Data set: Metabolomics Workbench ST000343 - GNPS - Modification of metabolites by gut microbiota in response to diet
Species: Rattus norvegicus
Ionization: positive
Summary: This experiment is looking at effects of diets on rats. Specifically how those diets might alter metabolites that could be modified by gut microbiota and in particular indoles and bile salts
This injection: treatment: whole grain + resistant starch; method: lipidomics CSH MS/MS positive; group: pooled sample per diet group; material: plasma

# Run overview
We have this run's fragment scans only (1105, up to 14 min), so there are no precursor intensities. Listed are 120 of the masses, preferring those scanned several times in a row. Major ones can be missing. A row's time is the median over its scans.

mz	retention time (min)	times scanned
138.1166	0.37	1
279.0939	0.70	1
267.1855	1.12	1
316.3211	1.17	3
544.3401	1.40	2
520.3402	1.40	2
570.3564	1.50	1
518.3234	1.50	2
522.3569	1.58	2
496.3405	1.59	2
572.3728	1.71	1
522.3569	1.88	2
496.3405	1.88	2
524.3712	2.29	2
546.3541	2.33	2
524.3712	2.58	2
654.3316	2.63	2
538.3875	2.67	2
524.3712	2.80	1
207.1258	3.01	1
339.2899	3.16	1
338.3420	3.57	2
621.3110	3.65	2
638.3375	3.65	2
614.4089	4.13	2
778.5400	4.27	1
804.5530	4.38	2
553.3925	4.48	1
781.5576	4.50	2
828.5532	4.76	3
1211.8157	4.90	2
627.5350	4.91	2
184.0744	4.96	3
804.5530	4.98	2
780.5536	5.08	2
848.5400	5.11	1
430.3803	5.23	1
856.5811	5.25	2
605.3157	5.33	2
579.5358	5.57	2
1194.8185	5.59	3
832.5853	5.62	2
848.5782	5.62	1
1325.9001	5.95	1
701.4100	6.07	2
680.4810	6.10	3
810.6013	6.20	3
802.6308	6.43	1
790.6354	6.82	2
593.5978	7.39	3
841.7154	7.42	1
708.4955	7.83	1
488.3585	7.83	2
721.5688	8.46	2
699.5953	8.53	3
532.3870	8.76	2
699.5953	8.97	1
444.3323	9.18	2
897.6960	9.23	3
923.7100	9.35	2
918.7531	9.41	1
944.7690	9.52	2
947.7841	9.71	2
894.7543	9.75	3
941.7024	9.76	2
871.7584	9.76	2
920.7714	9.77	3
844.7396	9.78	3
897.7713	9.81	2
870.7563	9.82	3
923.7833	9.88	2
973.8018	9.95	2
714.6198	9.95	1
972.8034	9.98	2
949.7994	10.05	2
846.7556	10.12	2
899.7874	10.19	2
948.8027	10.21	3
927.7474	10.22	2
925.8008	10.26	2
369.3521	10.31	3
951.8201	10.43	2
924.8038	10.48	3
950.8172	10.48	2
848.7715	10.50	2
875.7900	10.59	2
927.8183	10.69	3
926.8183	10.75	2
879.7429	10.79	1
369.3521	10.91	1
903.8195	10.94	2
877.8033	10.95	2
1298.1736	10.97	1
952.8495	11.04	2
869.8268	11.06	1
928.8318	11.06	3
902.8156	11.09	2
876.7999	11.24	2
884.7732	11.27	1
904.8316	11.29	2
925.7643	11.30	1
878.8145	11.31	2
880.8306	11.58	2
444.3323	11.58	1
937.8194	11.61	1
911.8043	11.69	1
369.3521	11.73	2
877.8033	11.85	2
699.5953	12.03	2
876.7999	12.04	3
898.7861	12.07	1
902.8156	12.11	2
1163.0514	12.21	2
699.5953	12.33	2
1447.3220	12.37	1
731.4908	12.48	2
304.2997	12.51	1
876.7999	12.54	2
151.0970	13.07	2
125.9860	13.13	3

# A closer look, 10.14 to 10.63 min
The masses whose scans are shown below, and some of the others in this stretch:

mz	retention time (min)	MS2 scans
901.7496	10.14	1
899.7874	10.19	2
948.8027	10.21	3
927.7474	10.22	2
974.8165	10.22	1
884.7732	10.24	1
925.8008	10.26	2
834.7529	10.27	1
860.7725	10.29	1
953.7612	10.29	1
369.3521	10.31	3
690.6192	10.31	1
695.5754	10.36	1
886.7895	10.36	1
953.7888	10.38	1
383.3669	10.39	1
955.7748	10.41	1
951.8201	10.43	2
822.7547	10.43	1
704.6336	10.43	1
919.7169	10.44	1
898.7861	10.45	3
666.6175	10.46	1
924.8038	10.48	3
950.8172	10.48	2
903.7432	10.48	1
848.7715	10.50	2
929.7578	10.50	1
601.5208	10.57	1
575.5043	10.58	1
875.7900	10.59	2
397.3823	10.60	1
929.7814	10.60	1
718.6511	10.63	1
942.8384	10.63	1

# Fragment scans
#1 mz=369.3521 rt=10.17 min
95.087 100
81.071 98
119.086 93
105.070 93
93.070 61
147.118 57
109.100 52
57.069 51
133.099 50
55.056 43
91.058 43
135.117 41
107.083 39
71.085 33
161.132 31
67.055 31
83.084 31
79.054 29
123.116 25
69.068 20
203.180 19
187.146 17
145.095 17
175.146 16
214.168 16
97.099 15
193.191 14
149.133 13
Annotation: The ion is C27H45+.

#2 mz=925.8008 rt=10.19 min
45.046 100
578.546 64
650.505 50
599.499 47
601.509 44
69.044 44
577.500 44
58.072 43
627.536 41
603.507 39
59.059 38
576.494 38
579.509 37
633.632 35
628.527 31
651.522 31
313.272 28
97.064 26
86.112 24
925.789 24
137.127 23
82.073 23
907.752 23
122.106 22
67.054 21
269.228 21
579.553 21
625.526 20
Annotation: Tentative composition C59H106NO6+. The selected precursor is its M+1 isotope peak.

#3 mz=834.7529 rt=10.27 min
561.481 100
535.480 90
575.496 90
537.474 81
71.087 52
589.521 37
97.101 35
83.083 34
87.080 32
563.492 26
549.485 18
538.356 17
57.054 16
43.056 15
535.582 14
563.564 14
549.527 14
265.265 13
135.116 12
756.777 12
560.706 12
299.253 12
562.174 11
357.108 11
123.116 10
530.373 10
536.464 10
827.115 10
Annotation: The ion is C52H100NO6+.

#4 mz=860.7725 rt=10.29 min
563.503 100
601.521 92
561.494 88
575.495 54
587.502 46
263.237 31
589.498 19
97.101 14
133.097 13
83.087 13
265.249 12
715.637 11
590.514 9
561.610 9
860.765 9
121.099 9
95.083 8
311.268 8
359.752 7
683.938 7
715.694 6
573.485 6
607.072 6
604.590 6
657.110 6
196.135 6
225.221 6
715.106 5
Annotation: The ion is C54H102NO6+. Class: Glycerolipids.
Peaks:
- 97.101 C7H13+
- 225.221 C15H29O+
- 563.503 C36H67O4+
- 573.485 C37H65O4+
- 587.502 C38H67O4+
- 590.514 C37H68NO4+
- 715.694 C48H91O3+ (loss of C6H11NO3)
- 860.765 precursor

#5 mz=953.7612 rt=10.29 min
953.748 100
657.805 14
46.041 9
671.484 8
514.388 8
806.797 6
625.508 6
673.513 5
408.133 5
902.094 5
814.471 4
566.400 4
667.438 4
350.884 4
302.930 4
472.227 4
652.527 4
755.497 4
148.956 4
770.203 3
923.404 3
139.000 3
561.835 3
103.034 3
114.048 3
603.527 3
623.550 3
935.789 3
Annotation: Tentative composition C61H102NaO6+. Another ion of the same compound would help confirm this.

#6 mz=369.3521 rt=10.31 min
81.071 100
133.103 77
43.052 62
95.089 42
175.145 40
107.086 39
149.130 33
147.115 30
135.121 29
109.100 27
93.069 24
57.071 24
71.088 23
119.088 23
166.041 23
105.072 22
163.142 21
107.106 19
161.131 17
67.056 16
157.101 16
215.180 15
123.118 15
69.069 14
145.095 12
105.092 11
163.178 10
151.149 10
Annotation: The ion is C27H45+. Much of the strong signal is not assigned to this ion.

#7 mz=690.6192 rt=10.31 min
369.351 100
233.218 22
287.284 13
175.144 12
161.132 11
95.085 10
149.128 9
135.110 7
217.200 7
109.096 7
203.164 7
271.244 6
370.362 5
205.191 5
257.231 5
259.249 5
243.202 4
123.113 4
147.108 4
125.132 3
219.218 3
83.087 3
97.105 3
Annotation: Lipid: CE 20:4 (C47H76O2, [M+NH4]+).
Peaks:
- 95.085 C7H11+
- 161.132 C12H17+
- 369.351 C27H45+

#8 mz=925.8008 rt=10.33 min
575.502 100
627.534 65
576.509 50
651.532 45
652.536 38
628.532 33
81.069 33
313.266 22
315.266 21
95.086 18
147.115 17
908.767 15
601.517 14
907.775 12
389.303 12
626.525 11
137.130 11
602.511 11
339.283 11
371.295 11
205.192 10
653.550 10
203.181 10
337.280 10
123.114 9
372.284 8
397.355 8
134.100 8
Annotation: Tentative composition C59H106NO6+.

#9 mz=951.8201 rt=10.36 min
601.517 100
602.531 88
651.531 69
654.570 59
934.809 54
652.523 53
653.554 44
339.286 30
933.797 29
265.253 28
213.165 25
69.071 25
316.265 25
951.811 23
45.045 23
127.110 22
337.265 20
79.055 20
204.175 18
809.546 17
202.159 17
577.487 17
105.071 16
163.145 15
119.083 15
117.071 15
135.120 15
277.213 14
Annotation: Tentative composition C61H108NO6+. The selected precursor is its M+1 isotope peak.

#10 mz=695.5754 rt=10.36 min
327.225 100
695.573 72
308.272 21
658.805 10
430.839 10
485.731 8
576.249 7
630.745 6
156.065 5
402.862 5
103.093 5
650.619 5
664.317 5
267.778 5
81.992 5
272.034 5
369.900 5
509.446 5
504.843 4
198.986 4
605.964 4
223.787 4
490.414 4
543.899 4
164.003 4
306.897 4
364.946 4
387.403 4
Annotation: Comes out with scan 7, and the two masses fit one molecule, C47H76O2, as [M+NH4]+ there and [M+Na]+ here. The ion is then C47H76NaO2+.

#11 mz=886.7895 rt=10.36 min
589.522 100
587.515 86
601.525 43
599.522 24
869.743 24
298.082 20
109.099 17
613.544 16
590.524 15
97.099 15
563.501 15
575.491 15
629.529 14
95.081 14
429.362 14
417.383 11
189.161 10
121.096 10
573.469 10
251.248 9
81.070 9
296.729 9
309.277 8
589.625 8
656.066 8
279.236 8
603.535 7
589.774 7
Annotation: Tentative composition C56H104NO6+. This scan alone may not settle the call.

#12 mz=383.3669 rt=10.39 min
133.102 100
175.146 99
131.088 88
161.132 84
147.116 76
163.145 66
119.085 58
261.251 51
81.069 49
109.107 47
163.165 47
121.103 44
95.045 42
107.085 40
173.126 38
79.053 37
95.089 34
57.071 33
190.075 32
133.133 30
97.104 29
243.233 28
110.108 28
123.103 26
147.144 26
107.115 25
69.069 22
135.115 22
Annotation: Tentative composition C28H47+. Much of the strong signal is not assigned to this ion.

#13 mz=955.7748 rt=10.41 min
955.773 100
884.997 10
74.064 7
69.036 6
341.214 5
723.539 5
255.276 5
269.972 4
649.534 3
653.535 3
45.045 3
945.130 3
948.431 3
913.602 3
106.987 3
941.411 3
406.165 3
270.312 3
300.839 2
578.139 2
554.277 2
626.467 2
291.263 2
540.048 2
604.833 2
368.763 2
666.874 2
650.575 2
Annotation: The ion is C61H104NaO6+. Another ion of the same compound would help confirm this.

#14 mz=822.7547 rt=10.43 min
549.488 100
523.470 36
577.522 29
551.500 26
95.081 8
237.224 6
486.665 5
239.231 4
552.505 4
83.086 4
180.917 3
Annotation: [M+NH4]+ of TG 48:1, C51H96O6 (rule-based lipid annotation). Sum composition; the individual chains are not resolved.
Peaks:
- 523.470 C33H63O4+
- 549.488 C35H65O4+
- 551.500 C35H67O4+

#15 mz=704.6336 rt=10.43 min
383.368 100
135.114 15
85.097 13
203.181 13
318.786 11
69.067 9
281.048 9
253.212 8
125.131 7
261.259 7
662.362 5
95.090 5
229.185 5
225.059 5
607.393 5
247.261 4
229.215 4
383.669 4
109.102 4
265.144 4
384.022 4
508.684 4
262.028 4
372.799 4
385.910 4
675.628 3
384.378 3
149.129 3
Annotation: C48H82NO2+; most likely C48H78O2 as [M+NH4]+. No structure assigned.

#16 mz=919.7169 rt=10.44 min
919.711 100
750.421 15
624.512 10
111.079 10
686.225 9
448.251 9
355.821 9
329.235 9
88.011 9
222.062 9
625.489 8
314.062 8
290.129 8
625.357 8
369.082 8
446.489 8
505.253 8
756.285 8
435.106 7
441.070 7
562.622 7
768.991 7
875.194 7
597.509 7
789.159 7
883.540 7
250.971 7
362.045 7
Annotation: The ion is C57H100KO6+. Another ion of the same compound would help confirm this.

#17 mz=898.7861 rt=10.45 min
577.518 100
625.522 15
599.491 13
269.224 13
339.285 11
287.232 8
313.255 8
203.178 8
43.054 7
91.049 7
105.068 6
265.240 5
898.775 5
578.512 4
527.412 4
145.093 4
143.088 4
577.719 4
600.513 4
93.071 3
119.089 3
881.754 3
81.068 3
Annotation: C57H104NO6+; most likely C57H100O6 as [M+NH4]+. No structure assigned. Class: Glycerolipids.
Peaks:
- 43.054 C3H7+
- 203.178 C15H23+
- 577.518 C37H69O4+
- 578.512 C36H68NO4+
- 599.491 C38H65NO4+•
- 898.775 precursor

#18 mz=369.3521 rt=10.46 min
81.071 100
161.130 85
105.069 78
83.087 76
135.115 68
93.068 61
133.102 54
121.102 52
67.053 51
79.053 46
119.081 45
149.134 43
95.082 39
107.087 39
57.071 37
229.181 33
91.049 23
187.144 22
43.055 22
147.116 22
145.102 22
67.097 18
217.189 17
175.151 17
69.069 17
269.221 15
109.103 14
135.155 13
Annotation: The ion is C27H45+. Much of the strong signal is not assigned to this ion.

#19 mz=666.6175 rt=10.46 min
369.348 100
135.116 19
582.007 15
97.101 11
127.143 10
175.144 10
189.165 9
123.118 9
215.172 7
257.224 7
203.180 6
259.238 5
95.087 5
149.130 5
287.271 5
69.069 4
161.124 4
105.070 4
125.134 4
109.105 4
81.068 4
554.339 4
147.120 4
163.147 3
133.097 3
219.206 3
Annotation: Lipid: CE 18:2 (C45H76O2, [M+NH4]+). The chain is known only by its carbons and double bonds.
Peaks:
- 69.069 C5H9+
- 97.101 C7H13+
- 105.070 C8H9+
- 135.116 C10H15+

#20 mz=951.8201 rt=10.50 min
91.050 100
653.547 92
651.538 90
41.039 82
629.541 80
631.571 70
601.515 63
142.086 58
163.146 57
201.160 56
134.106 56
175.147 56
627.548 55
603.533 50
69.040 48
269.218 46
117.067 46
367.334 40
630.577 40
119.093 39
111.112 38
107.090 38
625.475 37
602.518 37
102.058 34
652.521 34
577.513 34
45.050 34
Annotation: The ion is C61H108NO6+. The selected precursor is its M+1 isotope peak.

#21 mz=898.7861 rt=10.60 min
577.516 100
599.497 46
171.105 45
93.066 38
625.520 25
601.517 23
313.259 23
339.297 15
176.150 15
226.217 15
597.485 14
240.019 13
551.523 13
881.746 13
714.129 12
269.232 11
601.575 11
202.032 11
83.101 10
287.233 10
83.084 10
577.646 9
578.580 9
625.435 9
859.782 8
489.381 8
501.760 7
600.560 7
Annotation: Tentative composition C57H104NO6+.

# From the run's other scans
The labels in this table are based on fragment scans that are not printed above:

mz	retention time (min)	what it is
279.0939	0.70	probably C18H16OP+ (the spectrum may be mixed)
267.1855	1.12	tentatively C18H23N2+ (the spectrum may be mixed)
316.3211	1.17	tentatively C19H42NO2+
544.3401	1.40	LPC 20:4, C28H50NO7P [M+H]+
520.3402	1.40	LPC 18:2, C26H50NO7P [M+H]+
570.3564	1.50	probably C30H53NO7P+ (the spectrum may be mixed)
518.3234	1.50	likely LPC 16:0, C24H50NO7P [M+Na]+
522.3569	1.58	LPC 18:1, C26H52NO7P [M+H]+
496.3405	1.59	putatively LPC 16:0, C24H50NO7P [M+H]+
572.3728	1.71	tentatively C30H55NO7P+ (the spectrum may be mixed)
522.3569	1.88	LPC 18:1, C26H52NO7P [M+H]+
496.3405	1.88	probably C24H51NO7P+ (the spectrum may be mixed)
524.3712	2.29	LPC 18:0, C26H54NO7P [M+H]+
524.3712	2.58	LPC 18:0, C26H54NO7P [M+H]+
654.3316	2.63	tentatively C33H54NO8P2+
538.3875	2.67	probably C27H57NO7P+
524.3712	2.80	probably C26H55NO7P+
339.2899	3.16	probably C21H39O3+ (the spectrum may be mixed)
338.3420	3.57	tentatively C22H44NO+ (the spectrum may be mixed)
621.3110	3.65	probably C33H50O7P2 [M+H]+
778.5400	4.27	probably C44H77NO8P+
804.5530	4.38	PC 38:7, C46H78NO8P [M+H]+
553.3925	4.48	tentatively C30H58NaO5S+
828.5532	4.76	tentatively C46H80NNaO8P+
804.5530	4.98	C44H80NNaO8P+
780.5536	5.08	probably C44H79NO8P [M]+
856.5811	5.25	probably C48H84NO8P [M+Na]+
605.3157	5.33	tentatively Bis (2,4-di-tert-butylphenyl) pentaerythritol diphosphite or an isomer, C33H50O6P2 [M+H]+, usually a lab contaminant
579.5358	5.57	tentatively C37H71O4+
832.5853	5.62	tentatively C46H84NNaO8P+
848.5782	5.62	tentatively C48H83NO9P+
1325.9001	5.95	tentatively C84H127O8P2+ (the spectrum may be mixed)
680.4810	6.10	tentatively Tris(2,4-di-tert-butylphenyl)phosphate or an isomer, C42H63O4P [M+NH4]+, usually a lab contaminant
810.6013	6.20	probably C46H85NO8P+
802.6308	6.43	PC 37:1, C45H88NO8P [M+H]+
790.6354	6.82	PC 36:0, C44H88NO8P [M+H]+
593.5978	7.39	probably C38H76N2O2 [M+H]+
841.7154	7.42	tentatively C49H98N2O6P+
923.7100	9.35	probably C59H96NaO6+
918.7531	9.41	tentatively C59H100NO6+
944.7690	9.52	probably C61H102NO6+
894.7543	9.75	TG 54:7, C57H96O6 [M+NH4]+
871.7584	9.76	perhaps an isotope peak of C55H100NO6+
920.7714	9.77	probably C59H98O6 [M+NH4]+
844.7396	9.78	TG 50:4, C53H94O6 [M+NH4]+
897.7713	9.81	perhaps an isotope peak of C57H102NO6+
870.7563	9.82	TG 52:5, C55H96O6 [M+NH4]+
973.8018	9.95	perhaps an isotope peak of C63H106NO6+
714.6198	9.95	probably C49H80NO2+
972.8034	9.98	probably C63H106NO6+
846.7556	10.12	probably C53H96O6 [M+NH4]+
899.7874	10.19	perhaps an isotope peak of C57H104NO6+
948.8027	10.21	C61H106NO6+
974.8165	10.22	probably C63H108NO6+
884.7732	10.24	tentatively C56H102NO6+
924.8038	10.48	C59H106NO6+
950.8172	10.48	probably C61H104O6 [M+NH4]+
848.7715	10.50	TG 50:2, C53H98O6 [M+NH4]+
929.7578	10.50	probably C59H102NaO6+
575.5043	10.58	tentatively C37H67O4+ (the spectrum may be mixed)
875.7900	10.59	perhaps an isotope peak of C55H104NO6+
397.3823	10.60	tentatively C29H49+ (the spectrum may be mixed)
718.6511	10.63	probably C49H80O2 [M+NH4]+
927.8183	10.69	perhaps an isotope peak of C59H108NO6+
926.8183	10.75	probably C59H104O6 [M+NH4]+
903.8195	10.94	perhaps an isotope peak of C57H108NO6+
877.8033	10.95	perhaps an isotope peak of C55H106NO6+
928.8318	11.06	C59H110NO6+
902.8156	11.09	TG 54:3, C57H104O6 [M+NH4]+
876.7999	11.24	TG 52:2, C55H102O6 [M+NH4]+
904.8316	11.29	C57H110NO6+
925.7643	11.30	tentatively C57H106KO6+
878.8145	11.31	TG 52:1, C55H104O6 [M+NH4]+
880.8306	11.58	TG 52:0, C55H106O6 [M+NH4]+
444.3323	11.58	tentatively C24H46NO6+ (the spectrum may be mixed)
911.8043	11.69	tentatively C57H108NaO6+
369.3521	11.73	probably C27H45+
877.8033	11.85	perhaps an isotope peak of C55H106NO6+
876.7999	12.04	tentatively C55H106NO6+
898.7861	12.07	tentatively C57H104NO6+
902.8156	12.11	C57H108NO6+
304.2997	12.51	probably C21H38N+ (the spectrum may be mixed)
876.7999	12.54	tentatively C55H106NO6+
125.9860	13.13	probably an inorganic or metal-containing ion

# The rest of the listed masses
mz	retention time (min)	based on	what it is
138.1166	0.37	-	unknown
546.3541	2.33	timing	probably [M+Na]+ of the molecule that gives 524.3712 (LPC 18:0)
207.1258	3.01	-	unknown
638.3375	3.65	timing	probably [M+NH4]+ of the molecule that gives 621.3110 (C33H50O7P2)
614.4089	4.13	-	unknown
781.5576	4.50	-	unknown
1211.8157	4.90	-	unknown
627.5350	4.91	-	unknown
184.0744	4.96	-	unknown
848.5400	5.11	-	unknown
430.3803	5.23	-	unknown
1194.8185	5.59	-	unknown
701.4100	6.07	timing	probably [M+K]+ of the molecule that gives 680.4810 (tentatively Tris(2,4-di-tert-butylphenyl)phosphate or an isomer), usually a lab contaminant
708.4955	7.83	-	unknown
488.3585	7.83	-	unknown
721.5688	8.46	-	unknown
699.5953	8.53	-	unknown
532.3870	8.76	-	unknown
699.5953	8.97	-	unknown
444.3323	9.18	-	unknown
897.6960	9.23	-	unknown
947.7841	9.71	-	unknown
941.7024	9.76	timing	probably [M+K]+ of the molecule that gives 920.7714 (C59H98O6)
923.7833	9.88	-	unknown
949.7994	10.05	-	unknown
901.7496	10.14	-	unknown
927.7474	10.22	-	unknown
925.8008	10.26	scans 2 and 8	perhaps an isotope peak of C59H106NO6+
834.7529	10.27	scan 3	probably C52H100NO6+
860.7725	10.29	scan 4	C54H102NO6+
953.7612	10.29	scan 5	tentatively C61H102NaO6+
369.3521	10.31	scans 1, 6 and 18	probably C27H45+
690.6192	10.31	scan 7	CE 20:4, C47H76O2 [M+NH4]+
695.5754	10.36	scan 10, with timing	probably [M+Na]+ of the molecule that gives 690.6192 (CE 20:4)
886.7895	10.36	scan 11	tentatively C56H104NO6+
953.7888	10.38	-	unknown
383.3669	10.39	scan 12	tentatively C28H47+ (the spectrum may be mixed)
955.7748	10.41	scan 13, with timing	probably [M+Na]+ of the molecule that gives 950.8172 (C61H104O6)
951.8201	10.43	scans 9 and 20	perhaps an isotope peak of C61H108NO6+
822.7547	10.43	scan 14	TG 48:1, C51H96O6 [M+NH4]+
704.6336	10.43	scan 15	probably C48H78O2 [M+NH4]+
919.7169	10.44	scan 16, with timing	probably [M+K]+ of the molecule that gives 898.7861 (C57H100O6)
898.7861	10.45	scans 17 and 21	probably C57H100O6 [M+NH4]+
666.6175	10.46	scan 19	CE 18:2, C45H76O2 [M+NH4]+
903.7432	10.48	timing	probably [M+Na]+ of the molecule that gives 898.7861 (C57H100O6)
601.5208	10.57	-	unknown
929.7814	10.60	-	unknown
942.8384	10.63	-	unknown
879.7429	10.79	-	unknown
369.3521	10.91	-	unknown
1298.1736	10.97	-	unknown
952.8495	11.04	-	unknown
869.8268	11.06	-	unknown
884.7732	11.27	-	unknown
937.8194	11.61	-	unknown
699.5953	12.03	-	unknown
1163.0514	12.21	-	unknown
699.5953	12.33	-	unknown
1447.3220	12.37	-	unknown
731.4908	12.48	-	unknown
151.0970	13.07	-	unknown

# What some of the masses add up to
- At 2.29 min, 2 masses probably come from one molecule, LPC 18:0 (C26H54NO7P): 524.3712 [M+H]+ and 546.3541 [M+Na]+.
- At 3.65 min, 2 masses probably come from one molecule, C33H50O7P2: 621.3110 [M+H]+ and 638.3375 [M+NH4]+.
- At 6.10 min, 2 masses probably come from one molecule, tentatively Tris(2,4-di-tert-butylphenyl)phosphate or an isomer (C42H63O4P), usually a lab contaminant: 680.4810 [M+NH4]+ and 701.4100 [M+K]+.
- At 9.77 min, 2 masses probably come from one molecule, C59H98O6: 920.7714 [M+NH4]+ and 941.7024 [M+K]+.
- At 10.31 min, 2 masses probably come from one molecule, CE 20:4 (C47H76O2): 690.6192 [M+NH4]+ and 695.5754 [M+Na]+.
- At 10.45 min, 3 masses probably come from one molecule, C57H100O6: 898.7861 [M+NH4]+, 903.7432 [M+Na]+ and 919.7169 [M+K]+.
- At 10.48 min, 2 masses probably come from one molecule, C61H104O6: 950.8172 [M+NH4]+ and 955.7748 [M+Na]+.